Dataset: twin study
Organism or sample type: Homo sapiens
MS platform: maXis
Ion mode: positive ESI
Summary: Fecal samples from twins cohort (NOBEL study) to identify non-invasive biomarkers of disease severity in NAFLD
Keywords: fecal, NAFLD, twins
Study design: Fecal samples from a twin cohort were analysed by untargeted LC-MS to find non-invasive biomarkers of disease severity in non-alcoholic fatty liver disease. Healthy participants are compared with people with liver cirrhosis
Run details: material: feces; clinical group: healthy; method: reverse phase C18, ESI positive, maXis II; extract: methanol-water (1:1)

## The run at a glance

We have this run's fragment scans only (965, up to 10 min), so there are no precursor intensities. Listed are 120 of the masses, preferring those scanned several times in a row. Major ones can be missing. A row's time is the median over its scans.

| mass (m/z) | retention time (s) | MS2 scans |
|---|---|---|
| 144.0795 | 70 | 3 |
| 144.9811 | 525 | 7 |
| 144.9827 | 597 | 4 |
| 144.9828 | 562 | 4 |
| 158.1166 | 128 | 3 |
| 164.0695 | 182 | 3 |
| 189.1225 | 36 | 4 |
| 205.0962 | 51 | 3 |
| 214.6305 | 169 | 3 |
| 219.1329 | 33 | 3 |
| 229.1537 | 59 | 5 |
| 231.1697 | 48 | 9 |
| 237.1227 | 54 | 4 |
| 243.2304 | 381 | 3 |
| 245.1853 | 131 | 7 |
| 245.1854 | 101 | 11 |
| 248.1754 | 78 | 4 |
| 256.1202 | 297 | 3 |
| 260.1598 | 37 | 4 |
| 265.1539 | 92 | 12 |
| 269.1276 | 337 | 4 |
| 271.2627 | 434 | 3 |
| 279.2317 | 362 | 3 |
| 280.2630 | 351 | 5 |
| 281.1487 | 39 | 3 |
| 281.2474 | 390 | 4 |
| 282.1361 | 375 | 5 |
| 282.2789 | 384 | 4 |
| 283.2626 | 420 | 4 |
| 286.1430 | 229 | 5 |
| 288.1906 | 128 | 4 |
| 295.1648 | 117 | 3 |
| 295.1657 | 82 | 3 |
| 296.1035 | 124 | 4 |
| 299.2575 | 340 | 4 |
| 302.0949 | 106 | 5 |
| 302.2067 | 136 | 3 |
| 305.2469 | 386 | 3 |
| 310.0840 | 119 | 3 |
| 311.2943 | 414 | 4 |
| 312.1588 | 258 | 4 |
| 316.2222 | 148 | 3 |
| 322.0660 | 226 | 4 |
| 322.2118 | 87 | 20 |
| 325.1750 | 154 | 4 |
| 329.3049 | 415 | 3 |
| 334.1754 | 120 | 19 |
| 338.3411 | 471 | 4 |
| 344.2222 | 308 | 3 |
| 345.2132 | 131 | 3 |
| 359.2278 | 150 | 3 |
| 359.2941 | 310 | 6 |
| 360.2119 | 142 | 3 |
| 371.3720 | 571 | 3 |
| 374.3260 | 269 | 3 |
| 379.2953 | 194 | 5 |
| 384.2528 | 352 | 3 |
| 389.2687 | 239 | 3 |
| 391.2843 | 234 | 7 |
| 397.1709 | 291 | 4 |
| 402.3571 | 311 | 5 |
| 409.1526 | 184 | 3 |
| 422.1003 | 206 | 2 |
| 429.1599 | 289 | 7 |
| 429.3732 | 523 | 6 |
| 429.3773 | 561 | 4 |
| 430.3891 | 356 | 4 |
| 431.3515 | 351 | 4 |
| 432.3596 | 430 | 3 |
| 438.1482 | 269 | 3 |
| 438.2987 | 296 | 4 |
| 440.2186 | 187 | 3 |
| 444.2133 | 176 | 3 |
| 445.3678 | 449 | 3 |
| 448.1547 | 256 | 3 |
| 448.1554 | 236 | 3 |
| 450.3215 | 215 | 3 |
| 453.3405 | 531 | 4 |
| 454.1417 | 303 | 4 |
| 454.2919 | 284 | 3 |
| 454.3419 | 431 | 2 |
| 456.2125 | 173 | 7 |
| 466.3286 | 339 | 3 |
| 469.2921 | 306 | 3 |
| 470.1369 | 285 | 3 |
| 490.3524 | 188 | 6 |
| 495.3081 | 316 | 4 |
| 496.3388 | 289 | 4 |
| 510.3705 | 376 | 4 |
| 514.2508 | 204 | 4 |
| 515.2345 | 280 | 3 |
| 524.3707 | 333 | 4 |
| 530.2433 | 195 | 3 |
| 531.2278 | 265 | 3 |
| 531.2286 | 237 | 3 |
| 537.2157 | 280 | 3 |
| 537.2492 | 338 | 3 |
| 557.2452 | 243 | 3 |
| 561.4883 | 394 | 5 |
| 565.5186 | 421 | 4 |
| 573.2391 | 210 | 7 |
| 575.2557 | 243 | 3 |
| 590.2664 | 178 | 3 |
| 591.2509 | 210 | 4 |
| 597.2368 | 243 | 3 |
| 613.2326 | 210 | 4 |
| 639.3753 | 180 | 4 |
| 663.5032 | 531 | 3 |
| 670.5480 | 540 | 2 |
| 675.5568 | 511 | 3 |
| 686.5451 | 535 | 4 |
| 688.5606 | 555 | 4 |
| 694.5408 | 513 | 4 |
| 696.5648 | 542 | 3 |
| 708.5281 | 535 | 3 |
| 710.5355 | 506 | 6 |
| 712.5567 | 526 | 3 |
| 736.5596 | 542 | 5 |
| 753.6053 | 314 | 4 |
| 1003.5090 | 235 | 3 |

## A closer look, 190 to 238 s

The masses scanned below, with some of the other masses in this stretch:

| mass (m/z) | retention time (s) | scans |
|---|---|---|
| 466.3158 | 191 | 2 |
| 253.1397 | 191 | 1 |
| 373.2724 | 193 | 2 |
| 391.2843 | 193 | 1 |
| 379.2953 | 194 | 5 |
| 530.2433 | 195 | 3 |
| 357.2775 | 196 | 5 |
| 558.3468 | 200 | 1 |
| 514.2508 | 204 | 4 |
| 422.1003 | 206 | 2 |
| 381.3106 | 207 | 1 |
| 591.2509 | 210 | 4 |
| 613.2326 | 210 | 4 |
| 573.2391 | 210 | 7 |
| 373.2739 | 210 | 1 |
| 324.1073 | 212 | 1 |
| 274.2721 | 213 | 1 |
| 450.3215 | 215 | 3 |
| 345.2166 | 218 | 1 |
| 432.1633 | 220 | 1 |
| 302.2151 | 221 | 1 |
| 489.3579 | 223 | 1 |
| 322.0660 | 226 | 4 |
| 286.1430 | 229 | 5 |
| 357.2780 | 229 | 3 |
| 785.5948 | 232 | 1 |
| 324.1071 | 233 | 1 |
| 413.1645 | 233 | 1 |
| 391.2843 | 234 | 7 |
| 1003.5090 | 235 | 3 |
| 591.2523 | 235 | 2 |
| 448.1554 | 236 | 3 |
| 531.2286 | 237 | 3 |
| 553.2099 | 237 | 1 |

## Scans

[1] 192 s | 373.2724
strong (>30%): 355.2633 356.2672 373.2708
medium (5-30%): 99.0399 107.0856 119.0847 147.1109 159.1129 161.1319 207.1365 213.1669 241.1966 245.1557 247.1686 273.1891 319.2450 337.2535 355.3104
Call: Ion formula C24H37O3+; adduct and structure open.

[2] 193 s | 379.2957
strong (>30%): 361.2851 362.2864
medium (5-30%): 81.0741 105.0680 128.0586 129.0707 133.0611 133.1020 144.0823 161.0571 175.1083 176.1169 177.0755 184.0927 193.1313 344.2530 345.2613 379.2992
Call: Ion formula probably C22H39N2O3+. This scan alone may not settle the call.

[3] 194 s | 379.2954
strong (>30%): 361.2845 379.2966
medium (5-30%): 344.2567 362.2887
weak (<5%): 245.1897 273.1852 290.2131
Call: Likely formula C22H38N2O3 ([M+H]+, ion C22H39N2O3+). Estimated probability 0.80.
Annotated peaks:
  m/z 245.1897 C17H25O+
  m/z 344.2567 C22H34NO2+
  m/z 361.2845 C22H37N2O2+
  m/z 379.2966 C22H39N2O3+ precursor

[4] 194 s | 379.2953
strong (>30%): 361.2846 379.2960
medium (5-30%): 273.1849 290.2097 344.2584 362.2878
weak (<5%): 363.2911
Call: Precursor loses H2O to 361.2846. Candidate ion formulas, none certain: C22H39N2O3+, score 0.90. The first would be C22H38N2O3 as [M+H]+. If C22H39N2O3+: assigned ions: 361.2846 C22H37N2O2+, 290.2097 C18H28NO2+. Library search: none.

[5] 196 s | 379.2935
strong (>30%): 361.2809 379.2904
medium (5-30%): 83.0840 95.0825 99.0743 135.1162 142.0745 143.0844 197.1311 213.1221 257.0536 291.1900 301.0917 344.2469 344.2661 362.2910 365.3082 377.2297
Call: Ion formula probably C22H39N2O3+. This scan alone may not settle the call. Estimated probability 0.84.
Annotated peaks:
  m/z 83.0840 C6H11+
  m/z 135.1162 C10H15+
  m/z 143.0844 C11H11+
  m/z 197.1311 C15H17+
  m/z 213.1221 C10H17N2O3+
  m/z 361.2809 C22H37N2O2+
  m/z 362.2910 C22H38N2O2+•
  m/z 379.2904 C22H39N2O3+ precursor

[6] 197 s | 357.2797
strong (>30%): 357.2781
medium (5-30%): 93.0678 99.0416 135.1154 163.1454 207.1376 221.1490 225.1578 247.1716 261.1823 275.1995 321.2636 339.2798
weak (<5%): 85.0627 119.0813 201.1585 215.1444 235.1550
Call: Ion formula C24H37O2+; adduct and structure open. This scan alone may not settle the call.

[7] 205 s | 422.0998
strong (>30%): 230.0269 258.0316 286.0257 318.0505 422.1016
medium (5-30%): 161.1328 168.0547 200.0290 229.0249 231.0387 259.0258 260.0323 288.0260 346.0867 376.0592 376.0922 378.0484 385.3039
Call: Candidate ion formulas, none certain: C18H20N3O7S+, score 0.61. The first would be C18H19N3O7S as [M+H]+. If C18H20N3O7S+: fragments: 376.0922 C17H18N3O5S+, 286.0257 C13H8N3O3S+, 259.0258 C10H11O6S+, 258.0316 C12H8N3O2S+, 231.0387 C11H7N2O4+, 230.0269 C8H8NO7+, 229.0249 C8H9N2O4S+, 200.0290 C6H6N3O5+, 168.0547 C10H6N3+. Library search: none.

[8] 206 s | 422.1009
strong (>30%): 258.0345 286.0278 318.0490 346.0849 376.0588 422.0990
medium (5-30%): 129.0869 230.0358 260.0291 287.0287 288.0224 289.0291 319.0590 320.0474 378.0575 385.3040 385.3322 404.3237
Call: Ion formula probably C20H21ClNO7+.

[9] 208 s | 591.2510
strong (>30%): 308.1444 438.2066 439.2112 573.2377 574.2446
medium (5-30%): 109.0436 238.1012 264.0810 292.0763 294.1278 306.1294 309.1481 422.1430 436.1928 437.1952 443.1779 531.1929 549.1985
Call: Likely formula C33H35FN2O7 ([M+H]+, ion C33H36FN2O7+). Estimated probability 0.75.
Annotated peaks:
  m/z 109.0436 C7H6F+
  m/z 238.1012 C16H13FN+
  m/z 264.0810 C17H11FNO+
  m/z 292.0763 C18H11FNO2+
  m/z 294.1278 C19H17FNO+
  m/z 306.1294 C16H20NO5+
  m/z 549.1985 C30H30FN2O7+
  m/z 573.2377 C33H34FN2O6+
  m/z 574.2446 C33H35FN2O6+•

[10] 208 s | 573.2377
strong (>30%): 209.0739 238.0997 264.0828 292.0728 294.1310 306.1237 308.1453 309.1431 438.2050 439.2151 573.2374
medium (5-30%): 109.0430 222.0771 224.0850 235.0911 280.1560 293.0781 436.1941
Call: Appears at about the same time as scan 9, and together they fit one molecule, C33H35FN2O7, as [M+H]+ there and [M+H-H2O]+ here. That would make the ion C33H34FN2O6+.
Annotated peaks:
  m/z 109.0430 C7H6F+
  m/z 224.0850 C15H11FN+
  m/z 238.0997 C16H13FN+
  m/z 308.1453 C16H22NO5+
  m/z 573.2374 C33H34FN2O6+ precursor

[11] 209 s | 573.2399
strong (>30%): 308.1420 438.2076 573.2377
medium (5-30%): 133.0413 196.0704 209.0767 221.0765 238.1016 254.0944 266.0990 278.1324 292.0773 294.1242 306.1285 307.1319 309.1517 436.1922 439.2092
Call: Appears at about the same time as scan 9, and the two masses fit one molecule, C33H35FN2O7, as [M+H]+ there and [M+H-H2O]+ here. The ion is then C33H34FN2O6+.
Annotated peaks:
  m/z 221.0765 C7H13N2O6+
  m/z 238.1016 C16H13FN+
  m/z 266.0990 C13H16NO5+
  m/z 278.1324 C19H17FN+
  m/z 306.1285 C20H17FNO+
  m/z 573.2377 C33H34FN2O6+ precursor

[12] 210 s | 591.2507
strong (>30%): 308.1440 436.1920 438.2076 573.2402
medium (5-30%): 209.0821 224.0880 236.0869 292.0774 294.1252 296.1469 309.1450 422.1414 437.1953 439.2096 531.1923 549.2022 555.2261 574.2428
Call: Likely formula C33H35FN2O7 ([M+H]+, ion C33H36FN2O7+). Estimated probability 0.75.
Annotated peaks:
  m/z 308.1440 C20H19FNO+
  m/z 422.1414 C23H22N2O6+•
  m/z 549.2022 C30H30FN2O7+
  m/z 555.2261 C33H32FN2O5+

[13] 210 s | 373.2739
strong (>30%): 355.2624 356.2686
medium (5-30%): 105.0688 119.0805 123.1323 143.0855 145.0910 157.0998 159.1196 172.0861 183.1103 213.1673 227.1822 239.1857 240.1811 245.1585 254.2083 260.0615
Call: Ion formula C24H37O3+; adduct and structure open.

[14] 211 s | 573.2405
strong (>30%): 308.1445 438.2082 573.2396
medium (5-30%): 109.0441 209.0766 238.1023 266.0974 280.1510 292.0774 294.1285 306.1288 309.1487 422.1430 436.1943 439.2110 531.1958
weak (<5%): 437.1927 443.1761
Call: Comes out with scan 9, and together they fit one molecule, C33H35FN2O7, as [M+H]+ there and [M+H-H2O]+ here. So this ion is probably C33H34FN2O6+.
Annotated peaks:
  m/z 109.0441 C7H6F+
  m/z 209.0766 C6H13N2O6+
  m/z 238.1023 C16H13FN+
  m/z 280.1510 C15H22NO4+
  m/z 294.1285 C19H17FNO+
  m/z 436.1943 C25H28N2O5+•
  m/z 437.1927 C26H29O6+
  m/z 573.2396 C33H34FN2O6+ precursor

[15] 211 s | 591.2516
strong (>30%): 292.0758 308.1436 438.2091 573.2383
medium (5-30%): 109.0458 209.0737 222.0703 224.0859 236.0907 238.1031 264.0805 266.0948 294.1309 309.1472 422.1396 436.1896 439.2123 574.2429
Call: Ion formula probably C33H36FN2O7+. This scan alone may not settle the call. Estimated probability 0.73.
Annotated peaks:
  m/z 209.0737 C15H10F+
  m/z 222.0703 C15H9FN+
  m/z 224.0859 C15H11FN+
  m/z 292.0758 C18H11FNO2+
  m/z 308.1436 C20H19FNO+
  m/z 573.2383 C33H34FN2O6+

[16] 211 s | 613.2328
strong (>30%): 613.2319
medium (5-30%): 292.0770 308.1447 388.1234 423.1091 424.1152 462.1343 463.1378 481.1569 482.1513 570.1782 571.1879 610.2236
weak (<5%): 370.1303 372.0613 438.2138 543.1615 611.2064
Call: Elutes with scan 9, and together they fit one molecule, C33H35FN2O7, as [M+H]+ there and [M+Na]+ here. So this ion is probably C33H35FN2NaO7+.
Annotated peaks:
  m/z 372.0613 C20H12FNNaO4+
  m/z 423.1091 C24H17FN2NaO3+
  m/z 613.2319 C33H35FN2NaO7+ precursor

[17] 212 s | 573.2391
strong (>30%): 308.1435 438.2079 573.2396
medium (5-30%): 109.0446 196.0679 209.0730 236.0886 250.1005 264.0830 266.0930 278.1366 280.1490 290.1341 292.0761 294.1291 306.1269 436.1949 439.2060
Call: Elutes with scan 9, and the two masses fit one molecule, C33H35FN2O7, as [M+H]+ there and [M+H-H2O]+ here. That would make the ion C33H34FN2O6+.
Annotated peaks:
  m/z 109.0446 C7H6F+
  m/z 236.0886 C12H14NO4+
  m/z 250.1005 C17H13FN+
  m/z 264.0830 C13H14NO5+
  m/z 280.1490 C19H19FN+
  m/z 292.0761 C18H11FNO2+
  m/z 308.1435 C20H19FNO+
  m/z 573.2396 C33H34FN2O6+ precursor

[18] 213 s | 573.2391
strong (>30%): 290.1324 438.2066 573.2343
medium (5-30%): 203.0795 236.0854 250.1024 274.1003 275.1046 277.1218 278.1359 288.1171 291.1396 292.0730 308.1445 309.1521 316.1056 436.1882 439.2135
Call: Comes out with scan 9, and together they fit one molecule, C33H35FN2O7, as [M+H]+ there and [M+H-H2O]+ here. The ion is then C33H34FN2O6+.
Annotated peaks:
  m/z 203.0795 C11H11N2O2+
  m/z 236.0854 C16H11FN+
  m/z 250.1024 C17H13FN+
  m/z 274.1003 C19H13FN+
  m/z 278.1359 C15H20NO4+
  m/z 288.1171 C20H15FN+
  m/z 290.1324 C20H17FN+
  m/z 291.1396 C20H18FN+•
  m/z 573.2343 C33H34FN2O6+ precursor

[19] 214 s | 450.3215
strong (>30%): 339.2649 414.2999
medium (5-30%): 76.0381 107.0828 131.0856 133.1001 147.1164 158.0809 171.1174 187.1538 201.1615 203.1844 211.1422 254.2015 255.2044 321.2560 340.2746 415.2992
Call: Ion formula C26H44NO5+; adduct and structure open.

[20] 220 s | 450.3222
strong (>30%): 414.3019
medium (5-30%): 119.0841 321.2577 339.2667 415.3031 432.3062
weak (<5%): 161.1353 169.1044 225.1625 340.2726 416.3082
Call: Ion formula C26H44NO5+; adduct and structure open. This scan alone may not settle the call.

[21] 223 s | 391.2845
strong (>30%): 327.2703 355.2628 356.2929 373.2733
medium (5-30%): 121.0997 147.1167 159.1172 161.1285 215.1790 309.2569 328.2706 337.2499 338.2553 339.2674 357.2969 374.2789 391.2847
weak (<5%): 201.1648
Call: Ion formula C24H39O4+; adduct and structure open.

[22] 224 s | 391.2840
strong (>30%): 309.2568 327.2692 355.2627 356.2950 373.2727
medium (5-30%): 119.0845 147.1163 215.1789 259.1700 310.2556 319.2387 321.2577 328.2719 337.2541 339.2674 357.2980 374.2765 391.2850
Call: [M+H]+ of C24H38O4; probably 12-Ketolithocholic acid, CC(CCC(=O)O)C1CCC2C3CCC4CC(O)CCC4(C)C3CC(=O)C12C or a near isomer.

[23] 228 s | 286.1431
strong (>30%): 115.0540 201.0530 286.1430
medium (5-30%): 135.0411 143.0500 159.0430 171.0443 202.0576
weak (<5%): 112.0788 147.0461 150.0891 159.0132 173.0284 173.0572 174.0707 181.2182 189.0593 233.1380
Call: Ion formula C17H20NO3+; adduct and structure open. Estimated probability 0.98. Class: Benzodioxoles. This scan alone may not settle the call.
Annotated peaks:
  m/z 115.0540 C9H7+
  m/z 159.0430 C10H7O2+
  m/z 201.0530 C12H9O3+
  m/z 286.1430 C17H20NO3+ precursor

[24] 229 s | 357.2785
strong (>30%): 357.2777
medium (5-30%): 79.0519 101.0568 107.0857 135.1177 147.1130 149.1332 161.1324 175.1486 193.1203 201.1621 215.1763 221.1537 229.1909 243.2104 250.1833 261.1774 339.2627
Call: Ion formula C24H37O2+; adduct and structure open.

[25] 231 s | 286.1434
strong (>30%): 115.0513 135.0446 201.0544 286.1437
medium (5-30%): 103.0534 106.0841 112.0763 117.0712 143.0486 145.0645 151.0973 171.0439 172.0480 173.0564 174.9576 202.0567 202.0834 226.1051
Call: [M+H]+ of C17H19NO3; best candidate, uncertain: Piperine, O=C(C=CC=Cc1ccc2c(c1)OCO2)N1CCCCC1. Estimated probability 0.54. Class: Benzodioxoles. This scan alone may not settle the call.
Structure candidates for C17H19NO3 [M+H]+, most likely first:
  Piperine, O=C(C=CC=Cc1ccc2c(c1)OCO2)N1CCCCC1 0.54
  5-(1,3-benzodioxol-5-yl)-N-cyclopentylpenta-2,4-dienamide, O=C(C=CC=Cc1ccc2c(c1)OCO2)NC1CCCC1 0.04
  CC1CCCN1C(=O)C=CC=Cc1ccc2c(c1)OCO2 0.03
  none of these 0.39
Annotated peaks:
  m/z 103.0534 C8H7+
  m/z 143.0486 C10H7O+
  m/z 145.0645 C10H9O+
  m/z 151.0973 C9H13NO+•
  m/z 171.0439 C11H7O2+
  m/z 201.0544 C12H9O3+
  m/z 286.1437 C17H20NO3+ precursor

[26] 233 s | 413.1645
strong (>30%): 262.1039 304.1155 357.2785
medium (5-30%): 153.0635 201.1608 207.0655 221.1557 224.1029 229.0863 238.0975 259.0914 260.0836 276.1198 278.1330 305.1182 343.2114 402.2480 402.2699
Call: No confident formula. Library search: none.

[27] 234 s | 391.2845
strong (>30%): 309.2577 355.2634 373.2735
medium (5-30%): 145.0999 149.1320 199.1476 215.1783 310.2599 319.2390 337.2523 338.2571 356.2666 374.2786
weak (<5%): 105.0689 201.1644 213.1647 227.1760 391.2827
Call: Ion formula C24H39O4+; adduct and structure open. This scan alone may not settle the call.

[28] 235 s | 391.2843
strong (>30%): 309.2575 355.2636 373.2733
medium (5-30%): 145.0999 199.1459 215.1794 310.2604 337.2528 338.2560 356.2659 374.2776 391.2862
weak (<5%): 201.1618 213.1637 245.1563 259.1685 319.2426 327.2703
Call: Ion formula C24H39O4+; adduct and structure open. This scan alone may not settle the call.

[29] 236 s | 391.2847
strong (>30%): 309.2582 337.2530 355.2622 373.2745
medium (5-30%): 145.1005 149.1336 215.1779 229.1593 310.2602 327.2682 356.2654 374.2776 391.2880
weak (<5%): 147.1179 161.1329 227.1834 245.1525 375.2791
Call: Ion formula C24H39O4+; adduct and structure open. This scan alone may not settle the call.

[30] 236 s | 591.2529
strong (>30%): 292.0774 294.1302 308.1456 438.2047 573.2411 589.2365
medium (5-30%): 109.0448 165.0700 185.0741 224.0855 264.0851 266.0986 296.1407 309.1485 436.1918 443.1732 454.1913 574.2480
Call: Ion formula probably C33H36FN2O7+. This scan alone may not settle the call. Estimated probability 0.74.
Annotated peaks:
  m/z 109.0448 C7H6F+
  m/z 165.0700 C10H10FO+
  m/z 185.0741 C13H10F+
  m/z 224.0855 C15H11FN+
  m/z 266.0986 C13H16NO5+
  m/z 294.1302 C15H20NO5+
  m/z 308.1456 C16H22NO5+
  m/z 454.1913 C30H27FO3+•

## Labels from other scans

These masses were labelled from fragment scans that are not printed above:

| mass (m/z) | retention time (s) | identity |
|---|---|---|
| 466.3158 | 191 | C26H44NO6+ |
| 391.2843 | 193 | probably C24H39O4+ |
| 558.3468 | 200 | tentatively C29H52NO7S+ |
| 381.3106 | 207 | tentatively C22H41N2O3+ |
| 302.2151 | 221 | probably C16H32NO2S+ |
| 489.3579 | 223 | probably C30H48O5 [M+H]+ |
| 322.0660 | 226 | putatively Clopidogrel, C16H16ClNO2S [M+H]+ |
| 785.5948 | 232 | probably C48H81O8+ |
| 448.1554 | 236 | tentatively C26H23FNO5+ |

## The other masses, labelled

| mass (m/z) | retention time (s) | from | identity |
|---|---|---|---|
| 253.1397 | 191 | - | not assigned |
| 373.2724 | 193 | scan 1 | probably C24H37O3+ |
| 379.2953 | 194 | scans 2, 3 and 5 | probably C22H38N2O3 [M+H]+ |
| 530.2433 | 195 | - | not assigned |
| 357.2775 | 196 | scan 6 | probably C24H37O2+ |
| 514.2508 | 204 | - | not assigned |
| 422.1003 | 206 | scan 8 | tentatively C20H21ClNO7+ |
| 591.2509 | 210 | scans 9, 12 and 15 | probably C33H35FN2O7 [M+H]+ |
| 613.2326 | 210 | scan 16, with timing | probably [M+Na]+ of the molecule that gives 591.2509 (C33H35FN2O7) |
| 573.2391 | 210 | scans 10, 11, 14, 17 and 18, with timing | probably [M+H-H2O]+ of the molecule that gives 591.2509 (C33H35FN2O7) |
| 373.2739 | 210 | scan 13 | probably C24H37O3+ |
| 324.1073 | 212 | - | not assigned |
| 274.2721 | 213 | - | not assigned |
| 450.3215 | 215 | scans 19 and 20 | probably C26H44NO5+ |
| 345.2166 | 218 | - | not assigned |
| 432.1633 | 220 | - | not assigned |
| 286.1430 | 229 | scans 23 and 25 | tentatively Piperine, C17H19NO3 [M+H]+ |
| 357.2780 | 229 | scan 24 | probably C24H37O2+ |
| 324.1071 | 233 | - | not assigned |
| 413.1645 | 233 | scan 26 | not assigned |
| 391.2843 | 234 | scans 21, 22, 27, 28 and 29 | likely 12-Ketolithocholic acid or an isomer, C24H38O4 [M+H]+ |
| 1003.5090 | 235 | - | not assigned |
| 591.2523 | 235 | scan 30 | tentatively C33H36FN2O7+ |
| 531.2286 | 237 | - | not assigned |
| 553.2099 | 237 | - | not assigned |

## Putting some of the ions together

- At 210 s, 3 masses probably come from one molecule, C33H35FN2O7: 591.2509 [M+H]+, 613.2326 [M+Na]+ and 573.2391 [M+H-H2O]+.